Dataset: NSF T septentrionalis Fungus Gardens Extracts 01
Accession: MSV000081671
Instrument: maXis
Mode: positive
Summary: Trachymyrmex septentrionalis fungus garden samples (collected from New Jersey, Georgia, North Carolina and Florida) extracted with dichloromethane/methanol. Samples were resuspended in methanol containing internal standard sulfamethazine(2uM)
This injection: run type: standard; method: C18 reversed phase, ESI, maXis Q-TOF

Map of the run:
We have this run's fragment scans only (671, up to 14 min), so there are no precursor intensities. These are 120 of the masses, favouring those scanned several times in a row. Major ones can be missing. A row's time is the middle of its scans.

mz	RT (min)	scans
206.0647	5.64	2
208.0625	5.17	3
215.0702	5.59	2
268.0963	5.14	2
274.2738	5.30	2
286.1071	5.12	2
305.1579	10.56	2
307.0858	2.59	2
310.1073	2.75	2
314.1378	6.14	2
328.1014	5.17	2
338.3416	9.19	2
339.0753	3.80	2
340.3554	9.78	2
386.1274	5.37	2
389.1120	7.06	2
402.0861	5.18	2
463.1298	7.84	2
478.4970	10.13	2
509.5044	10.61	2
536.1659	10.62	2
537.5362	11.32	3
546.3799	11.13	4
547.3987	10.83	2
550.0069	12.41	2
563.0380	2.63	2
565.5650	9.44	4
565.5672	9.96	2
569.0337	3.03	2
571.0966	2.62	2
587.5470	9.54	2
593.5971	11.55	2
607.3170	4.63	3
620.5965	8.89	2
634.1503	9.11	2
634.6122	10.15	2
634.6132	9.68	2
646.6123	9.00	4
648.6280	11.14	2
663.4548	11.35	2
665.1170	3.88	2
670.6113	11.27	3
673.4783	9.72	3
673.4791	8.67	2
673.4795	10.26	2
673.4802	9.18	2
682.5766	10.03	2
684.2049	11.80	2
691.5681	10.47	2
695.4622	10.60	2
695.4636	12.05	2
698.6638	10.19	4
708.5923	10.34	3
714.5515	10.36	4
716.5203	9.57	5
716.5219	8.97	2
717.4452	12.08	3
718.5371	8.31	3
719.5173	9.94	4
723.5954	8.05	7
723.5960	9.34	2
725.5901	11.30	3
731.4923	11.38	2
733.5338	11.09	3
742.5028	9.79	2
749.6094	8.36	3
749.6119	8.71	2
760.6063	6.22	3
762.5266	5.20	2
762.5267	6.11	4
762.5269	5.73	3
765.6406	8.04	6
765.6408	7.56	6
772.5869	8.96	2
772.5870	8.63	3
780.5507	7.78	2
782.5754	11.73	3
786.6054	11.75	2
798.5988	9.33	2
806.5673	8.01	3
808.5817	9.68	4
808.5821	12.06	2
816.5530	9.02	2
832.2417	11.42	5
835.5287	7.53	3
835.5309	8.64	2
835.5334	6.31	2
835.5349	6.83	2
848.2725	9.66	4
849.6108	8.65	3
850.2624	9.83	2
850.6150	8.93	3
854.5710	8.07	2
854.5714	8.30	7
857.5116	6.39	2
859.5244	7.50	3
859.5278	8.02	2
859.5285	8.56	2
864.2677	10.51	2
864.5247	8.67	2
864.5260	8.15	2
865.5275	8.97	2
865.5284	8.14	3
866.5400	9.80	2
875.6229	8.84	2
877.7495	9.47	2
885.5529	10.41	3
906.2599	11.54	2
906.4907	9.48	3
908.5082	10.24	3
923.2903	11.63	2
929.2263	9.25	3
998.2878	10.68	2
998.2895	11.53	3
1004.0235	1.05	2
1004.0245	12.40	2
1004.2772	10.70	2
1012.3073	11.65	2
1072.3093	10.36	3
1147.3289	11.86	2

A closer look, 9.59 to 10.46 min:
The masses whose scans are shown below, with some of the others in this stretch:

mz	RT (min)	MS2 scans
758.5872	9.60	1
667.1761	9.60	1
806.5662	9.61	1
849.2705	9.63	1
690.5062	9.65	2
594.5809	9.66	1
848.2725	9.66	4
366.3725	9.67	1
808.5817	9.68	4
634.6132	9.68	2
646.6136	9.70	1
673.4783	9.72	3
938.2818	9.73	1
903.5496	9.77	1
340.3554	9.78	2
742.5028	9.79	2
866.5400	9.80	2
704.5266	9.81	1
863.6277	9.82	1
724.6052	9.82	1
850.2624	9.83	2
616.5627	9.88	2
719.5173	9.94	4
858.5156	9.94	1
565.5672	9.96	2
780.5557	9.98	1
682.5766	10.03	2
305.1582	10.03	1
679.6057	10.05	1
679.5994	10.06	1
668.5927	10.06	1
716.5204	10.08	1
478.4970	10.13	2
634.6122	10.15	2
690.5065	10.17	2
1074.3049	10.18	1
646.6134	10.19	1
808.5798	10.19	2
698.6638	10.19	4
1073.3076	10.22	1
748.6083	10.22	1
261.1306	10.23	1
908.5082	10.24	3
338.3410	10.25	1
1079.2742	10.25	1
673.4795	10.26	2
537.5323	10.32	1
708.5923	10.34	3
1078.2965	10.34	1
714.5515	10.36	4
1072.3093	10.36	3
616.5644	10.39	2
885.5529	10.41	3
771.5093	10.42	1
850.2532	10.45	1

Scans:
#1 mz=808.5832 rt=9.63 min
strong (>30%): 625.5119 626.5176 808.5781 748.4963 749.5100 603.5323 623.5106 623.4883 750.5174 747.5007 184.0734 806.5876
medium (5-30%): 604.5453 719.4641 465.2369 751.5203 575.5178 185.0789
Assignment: Likely the lipid PC 36:2 (C44H84NO8P, [M+Na]+). (p = 0.74).
Annotated peaks: 808.5781 C44H84NNaO8P+ precursor; 750.5174 C41H76NaO8P+•; 749.5100 C41H75NaO8P+ (loss of C3H9N); 604.5453 C42H70NO+; 465.2369 C23H39NaO6P+

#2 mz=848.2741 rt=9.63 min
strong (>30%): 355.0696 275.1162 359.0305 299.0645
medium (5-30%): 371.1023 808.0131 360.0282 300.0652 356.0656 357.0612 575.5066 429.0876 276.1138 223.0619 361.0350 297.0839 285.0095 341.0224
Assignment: Reads as siloxane background ion. A better scan would help confirm this. (p = 0.92)

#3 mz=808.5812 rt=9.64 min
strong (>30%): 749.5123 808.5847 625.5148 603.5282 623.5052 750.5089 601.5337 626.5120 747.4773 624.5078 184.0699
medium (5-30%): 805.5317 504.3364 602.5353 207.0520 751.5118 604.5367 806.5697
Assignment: Best ion formula, uncertain: C44H84NNaO8P+. (p = 0.83). Class: Glycerophospholipids.
Annotated peaks: 808.5847 C44H84NNaO8P+ precursor; 623.5052 C41H67O4+; 207.0520 C10H9NO4+•

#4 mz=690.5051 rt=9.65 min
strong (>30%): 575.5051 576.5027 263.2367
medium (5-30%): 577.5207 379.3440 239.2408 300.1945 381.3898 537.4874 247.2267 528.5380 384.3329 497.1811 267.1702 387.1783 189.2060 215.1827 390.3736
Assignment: The ion is C37H73NO8P+. (p = 0.92). Class: Glycerophospholipids.
Annotated peaks: 537.4874 C34H65O4+; 390.3736 C26H48NO+; 263.2367 C18H31O+; 247.2267 C14H31O3+

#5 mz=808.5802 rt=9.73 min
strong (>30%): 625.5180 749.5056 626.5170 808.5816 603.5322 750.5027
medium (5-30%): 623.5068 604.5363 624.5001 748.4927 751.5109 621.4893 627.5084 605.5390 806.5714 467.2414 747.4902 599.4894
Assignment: Best ion formula, uncertain: C44H84NNaO8P+. (p = 0.90). Class: Glycerophospholipids.
Structure candidates for C44H84NO8P [M+Na]+, most likely first: CCCCCCCCC=CCCCCCCCC(=O)OCC(COC(=O)CCCCCCCC=CCCCCCCCC)OP(=O)([O-])OCC[N+](C)(C)C (7%); something else (93%)
Annotated peaks: 808.5816 C44H84NNaO8P+ precursor; 750.5027 C40H74NNaO8P+ (loss of C4H10); 749.5056 C41H75NaO8P+ (loss of C3H9N); 621.4893 C41H65O4+; 467.2414 C22H39NNaO6P+•

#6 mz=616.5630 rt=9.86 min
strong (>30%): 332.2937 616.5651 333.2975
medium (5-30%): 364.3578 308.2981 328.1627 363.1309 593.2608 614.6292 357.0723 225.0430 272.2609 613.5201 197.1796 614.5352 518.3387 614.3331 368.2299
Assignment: The ion is C38H75NNaO3+. This ion alone may not settle the call. (p = 0.97).
Annotated peaks: 616.5651 C38H75NNaO3+ precursor; 364.3578 C24H46NO+

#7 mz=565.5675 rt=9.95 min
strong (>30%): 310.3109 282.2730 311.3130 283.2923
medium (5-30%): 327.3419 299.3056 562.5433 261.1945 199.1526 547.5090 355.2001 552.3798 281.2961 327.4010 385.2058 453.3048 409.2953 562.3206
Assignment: Best ion formula, uncertain: C36H73N2O2+. Much of the strong signal is not assigned to this ion.

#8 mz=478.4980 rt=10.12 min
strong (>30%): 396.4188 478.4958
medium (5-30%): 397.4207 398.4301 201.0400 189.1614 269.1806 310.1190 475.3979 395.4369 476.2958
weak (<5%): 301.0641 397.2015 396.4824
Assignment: Best ion formula, uncertain: C32H64NO+. A better scan would help confirm this. (p = 0.74).
Annotated peaks: 478.4958 C32H64NO+ precursor; 396.4188 C26H54NO+ (loss of C6H10)

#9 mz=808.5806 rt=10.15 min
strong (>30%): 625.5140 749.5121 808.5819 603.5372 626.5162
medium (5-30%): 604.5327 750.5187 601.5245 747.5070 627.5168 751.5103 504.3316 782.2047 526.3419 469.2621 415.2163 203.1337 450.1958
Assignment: Ion C44H84NNaO8P+, likely [M+Na]+ of C44H84NO8P; structure open. (p = 0.92).
Annotated peaks: 808.5819 C44H84NNaO8P+ precursor; 750.5187 C41H76NaO8P+•; 749.5121 C41H75NaO8P+ (loss of C3H9N)

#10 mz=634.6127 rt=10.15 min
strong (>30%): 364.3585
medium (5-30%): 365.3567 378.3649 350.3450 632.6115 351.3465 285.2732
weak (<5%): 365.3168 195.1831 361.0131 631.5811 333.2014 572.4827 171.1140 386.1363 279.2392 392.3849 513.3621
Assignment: A weak lead: Cer 41:2;O2, C41H79NO3, [M+H]+. A better scan would help confirm this. (p = 0.69).
Annotated peaks: 364.3585 C24H46NO+

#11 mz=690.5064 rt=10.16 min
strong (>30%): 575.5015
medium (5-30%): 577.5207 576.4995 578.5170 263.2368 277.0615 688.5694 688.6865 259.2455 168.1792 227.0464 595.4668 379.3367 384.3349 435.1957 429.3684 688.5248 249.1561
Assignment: The ion is C37H73NO8P+. (p = 0.98). Class: Glycerophospholipids.
Annotated peaks: 595.4668 C32H68O7P+ (loss of C5H5NO); 576.4995 C36H66NO4+; 379.3367 C28H43+; 277.0615 C14H14O4P+; 263.2368 C18H31O+; 227.0464 C10H12O4P+

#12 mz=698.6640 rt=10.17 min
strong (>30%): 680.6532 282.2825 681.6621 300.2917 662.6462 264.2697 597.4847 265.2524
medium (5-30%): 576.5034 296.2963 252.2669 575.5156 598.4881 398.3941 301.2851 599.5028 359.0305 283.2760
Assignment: Ion C43H88NO5+, likely [M+H]+ of C43H87NO5; structure open.

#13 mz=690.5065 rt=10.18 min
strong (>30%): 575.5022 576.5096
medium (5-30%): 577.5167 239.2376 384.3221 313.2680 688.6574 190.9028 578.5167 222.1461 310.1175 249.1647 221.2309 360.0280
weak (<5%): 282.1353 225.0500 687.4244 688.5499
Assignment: The ion is C37H73NO8P+. (p = 0.96).
Annotated peaks: 576.5096 C33H71NO4P+; 249.1647 C19H21+; 239.2376 C16H31O+

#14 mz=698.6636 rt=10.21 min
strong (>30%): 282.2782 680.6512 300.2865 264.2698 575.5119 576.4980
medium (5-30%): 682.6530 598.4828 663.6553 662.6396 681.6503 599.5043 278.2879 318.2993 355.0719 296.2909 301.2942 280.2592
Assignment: Likely the lipid Cer 43:0;O4 (C43H87NO5, [M+H]+).

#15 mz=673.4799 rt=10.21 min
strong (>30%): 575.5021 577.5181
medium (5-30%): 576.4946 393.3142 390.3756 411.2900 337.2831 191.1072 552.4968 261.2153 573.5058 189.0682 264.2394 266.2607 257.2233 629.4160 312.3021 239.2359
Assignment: Best ion formula, uncertain: C37H70O8P+. (p = 0.57). Class: Glycerophospholipids.
Annotated peaks: 629.4160 C34H62O8P+ (loss of C3H8); 577.5181 C37H69O4+ (loss of HO4P); 575.5021 C37H67O4+ (loss of H3PO4); 393.3142 C21H46O4P+; 239.2359 C16H31O+; 191.1072 C12H15O2+; 189.0682 C8H14O3P+

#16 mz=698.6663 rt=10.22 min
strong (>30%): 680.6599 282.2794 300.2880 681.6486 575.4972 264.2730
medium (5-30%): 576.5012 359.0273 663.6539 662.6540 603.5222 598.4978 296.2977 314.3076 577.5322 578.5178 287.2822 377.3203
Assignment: Best ion formula, uncertain: C43H88NO5+.

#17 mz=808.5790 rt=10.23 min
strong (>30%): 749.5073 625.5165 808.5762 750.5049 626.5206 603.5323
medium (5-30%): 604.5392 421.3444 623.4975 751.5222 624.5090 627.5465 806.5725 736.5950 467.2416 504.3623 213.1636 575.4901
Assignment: Neutral losses: C3H9N to 749.5073. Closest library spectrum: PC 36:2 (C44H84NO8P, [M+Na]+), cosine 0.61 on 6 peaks; too weak to name it.

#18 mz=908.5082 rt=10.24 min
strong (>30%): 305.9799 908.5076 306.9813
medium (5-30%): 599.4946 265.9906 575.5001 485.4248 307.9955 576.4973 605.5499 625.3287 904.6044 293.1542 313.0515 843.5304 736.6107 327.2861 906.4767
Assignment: Best ion formula, uncertain: C49H75NNaO13+. A better scan would help confirm this.

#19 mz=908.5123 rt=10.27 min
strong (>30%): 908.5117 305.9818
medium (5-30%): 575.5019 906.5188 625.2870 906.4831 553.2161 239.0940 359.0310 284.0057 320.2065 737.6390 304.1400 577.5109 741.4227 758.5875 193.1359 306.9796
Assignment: Ion C49H75NNaO13+, likely [M+Na]+ of C49H75NO13; structure open. (p = 0.74).
Annotated peaks: 908.5117 C49H75NNaO13+ precursor; 741.4227 C42H61O11+; 553.2161 C26H35NO12+•; 320.2065 C15H30NO6+; 306.9796 C8H5NO12+•; 305.9818 C7H7NaO12+•; 304.1400 C13H22NO7+; 239.0940 C15H13NO2+•

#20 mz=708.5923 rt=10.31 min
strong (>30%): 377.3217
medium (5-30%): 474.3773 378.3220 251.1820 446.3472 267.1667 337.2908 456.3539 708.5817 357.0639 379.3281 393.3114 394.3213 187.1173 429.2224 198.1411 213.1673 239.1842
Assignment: Best ion formula, uncertain: C46H78NO4+. A better scan would help confirm this. (p = 0.77).
Annotated peaks: 377.3217 C28H41+

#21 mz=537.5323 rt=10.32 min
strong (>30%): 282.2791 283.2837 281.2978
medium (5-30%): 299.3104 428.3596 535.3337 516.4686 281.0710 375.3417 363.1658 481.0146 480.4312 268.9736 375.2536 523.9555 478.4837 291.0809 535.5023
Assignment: Best ion formula, uncertain: C34H69N2O2+. A better scan would help confirm this. Much of the strong signal is not assigned to this ion.

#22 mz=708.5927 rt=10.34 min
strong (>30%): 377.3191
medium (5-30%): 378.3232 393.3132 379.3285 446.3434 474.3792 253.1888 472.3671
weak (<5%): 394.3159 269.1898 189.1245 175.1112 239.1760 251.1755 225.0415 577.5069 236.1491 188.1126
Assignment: Best ion formula, uncertain: C46H78NO4+. A better scan would help confirm this. (p = 0.77).
Annotated peaks: 393.3132 C28H41O+; 377.3191 C28H41+

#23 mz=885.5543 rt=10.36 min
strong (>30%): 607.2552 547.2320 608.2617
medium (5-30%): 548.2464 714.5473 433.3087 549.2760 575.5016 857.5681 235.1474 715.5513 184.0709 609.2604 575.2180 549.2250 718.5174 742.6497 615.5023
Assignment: Best ion formula, uncertain: C55H73N4O6+. (p = 0.57).
Structure candidates for C55H72N4O6 [M+H]+, most likely first: Pheophytin-b, C=Cc1c(C)c2cc3nc(c4c5[nH]c(cc6nc(cc1[nH]2)C(C=O)=C6CC)c(C)c5C(=O)C4C(=O)OC)C(CCC(=O)OCC=C(C)CCCC(C)CCCC(C)CCCC(C)C)C3C (18%); something else (82%)
Annotated peaks: 714.5473 C50H70N2O+•; 608.2617 C35H36N4O6+•; 607.2552 C35H35N4O6+; 575.2180 C35H31N2O6+; 549.2250 C35H33O6+; 547.2320 C33H31N4O4+; 433.3087 C30H41O2+; 235.1474 C18H19+; 184.0709 C7H10N3O3+

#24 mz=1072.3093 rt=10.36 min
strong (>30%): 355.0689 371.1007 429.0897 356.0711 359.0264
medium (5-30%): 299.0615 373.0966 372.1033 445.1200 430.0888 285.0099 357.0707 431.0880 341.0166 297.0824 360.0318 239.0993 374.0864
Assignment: Reads as siloxane background ion. (p = 0.95)

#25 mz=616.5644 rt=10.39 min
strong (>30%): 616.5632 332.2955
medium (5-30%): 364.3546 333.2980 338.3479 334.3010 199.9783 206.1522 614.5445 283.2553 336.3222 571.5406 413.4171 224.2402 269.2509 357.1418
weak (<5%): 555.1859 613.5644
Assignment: Ion C38H75NNaO3+, likely [M+Na]+ of C38H75NO3; structure open. (p = 0.88). Class: Fatty Acyls. This ion alone may not settle the call.
Annotated peaks: 616.5632 C38H75NNaO3+ precursor; 571.5406 C37H72NaO2+ (loss of CH3NO); 364.3546 C22H47NNaO+; 336.3222 C20H43NNaO+; 332.2955 C22H38NO+; 206.1522 C11H21NNaO+

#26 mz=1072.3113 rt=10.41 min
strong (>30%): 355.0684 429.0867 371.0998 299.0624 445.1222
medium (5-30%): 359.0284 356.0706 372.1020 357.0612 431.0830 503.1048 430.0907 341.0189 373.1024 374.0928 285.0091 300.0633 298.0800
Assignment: Reads as siloxane background ion. (p = 0.95)

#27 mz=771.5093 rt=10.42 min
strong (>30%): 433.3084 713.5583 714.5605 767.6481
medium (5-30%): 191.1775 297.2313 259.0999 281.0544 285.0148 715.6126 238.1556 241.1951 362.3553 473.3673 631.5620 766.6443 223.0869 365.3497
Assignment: Best ion formula, uncertain: C40H77NaO10P+. A better scan would help confirm this.

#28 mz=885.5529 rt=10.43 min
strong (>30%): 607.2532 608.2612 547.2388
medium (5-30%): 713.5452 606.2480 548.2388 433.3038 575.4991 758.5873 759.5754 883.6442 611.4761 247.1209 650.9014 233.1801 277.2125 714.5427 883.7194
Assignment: Ion C55H73N4O6+, likely [M+H]+ of C55H72N4O6; structure open. (p = 0.74). Class: Tetrapyrroles and derivatives.
Structure candidates for C55H72N4O6 [M+H]+, most likely first: Pheophytin-b, C=Cc1c(C)c2cc3nc(c4c5[nH]c(cc6nc(cc1[nH]2)C(C=O)=C6CC)c(C)c5C(=O)C4C(=O)OC)C(CCC(=O)OCC=C(C)CCCC(C)CCCC(C)CCCC(C)C)C3C (20%); C=CC1=C(C)c2cc3[nH]c(c4c5nc(cc6[nH]c(cc1n2)c(C=O)c6CC)C(C)=C5C(=O)C4C(=O)OC)C(CCC(=O)OCC=C(C)CCCC(C)CCCC(C)CCCC(C)C)C3C (8%); C=Cc1c(C=O)c2cc3nc(c4c5[nH]c(cc6nc(cc1[nH]2)C(C)=C6CC)c(C)c5C(=O)C4C(=O)OC)C(CCC(=O)OCC=C(C)CCCC(C)CCCC(C)CCCC(C)C)C3C (3%); something else (69%)
Annotated peaks: 608.2612 C35H36N4O6+•; 607.2532 C35H35N4O6+; 606.2480 C35H34N4O6+•; 548.2388 C33H32N4O4+•; 277.2125 C13H29N2O4+; 247.1209 C14H17NO3+•

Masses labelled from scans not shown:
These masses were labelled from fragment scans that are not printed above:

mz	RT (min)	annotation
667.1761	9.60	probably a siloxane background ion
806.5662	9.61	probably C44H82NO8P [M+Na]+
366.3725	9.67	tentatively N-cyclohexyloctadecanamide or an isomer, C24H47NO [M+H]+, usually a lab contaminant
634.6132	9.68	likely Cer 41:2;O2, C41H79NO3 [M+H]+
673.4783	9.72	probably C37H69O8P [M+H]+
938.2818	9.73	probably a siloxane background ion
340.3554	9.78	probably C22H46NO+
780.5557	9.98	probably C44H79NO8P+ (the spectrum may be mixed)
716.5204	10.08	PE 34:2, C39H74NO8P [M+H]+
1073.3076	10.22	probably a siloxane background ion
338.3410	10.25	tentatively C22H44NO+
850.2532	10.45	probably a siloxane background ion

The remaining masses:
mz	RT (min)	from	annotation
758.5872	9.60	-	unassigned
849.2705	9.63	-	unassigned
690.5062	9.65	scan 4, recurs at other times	C37H73NO8P+ (perhaps background, or a peak's tail)
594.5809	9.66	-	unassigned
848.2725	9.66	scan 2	probably a siloxane background ion
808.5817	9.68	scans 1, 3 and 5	likely PC 36:2, C44H84NO8P [M+Na]+
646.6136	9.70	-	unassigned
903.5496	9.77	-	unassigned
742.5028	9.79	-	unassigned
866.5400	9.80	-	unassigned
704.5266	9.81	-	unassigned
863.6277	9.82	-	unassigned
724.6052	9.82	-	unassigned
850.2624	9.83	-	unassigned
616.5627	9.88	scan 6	probably C38H75NNaO3+
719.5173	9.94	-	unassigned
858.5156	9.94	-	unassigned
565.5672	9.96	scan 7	tentatively C36H73N2O2+ (the spectrum may be mixed)
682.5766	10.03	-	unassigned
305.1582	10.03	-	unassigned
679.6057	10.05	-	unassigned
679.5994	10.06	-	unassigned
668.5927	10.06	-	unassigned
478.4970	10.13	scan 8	tentatively C32H64NO+
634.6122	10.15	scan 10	tentatively Cer 41:2;O2, C41H79NO3 [M+H]+
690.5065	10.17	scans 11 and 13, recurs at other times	C37H73NO8P+ (perhaps background, or a peak's tail)
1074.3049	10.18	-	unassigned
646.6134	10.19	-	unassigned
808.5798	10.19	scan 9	probably C44H84NO8P [M+Na]+
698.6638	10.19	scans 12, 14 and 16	likely Cer 43:0;O4, C43H87NO5 [M+H]+
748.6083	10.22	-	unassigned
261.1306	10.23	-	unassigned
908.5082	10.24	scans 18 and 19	probably C49H75NO13 [M+Na]+
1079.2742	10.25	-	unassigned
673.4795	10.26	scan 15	tentatively C37H70O8P+
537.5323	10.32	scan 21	tentatively C34H69N2O2+ (the spectrum may be mixed)
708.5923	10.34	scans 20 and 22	tentatively C46H78NO4+
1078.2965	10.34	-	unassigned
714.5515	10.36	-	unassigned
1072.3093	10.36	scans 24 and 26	probably a siloxane background ion
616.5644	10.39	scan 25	probably C38H75NO3 [M+Na]+
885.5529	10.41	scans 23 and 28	probably C55H72N4O6 [M+H]+
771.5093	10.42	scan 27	tentatively C40H77NaO10P+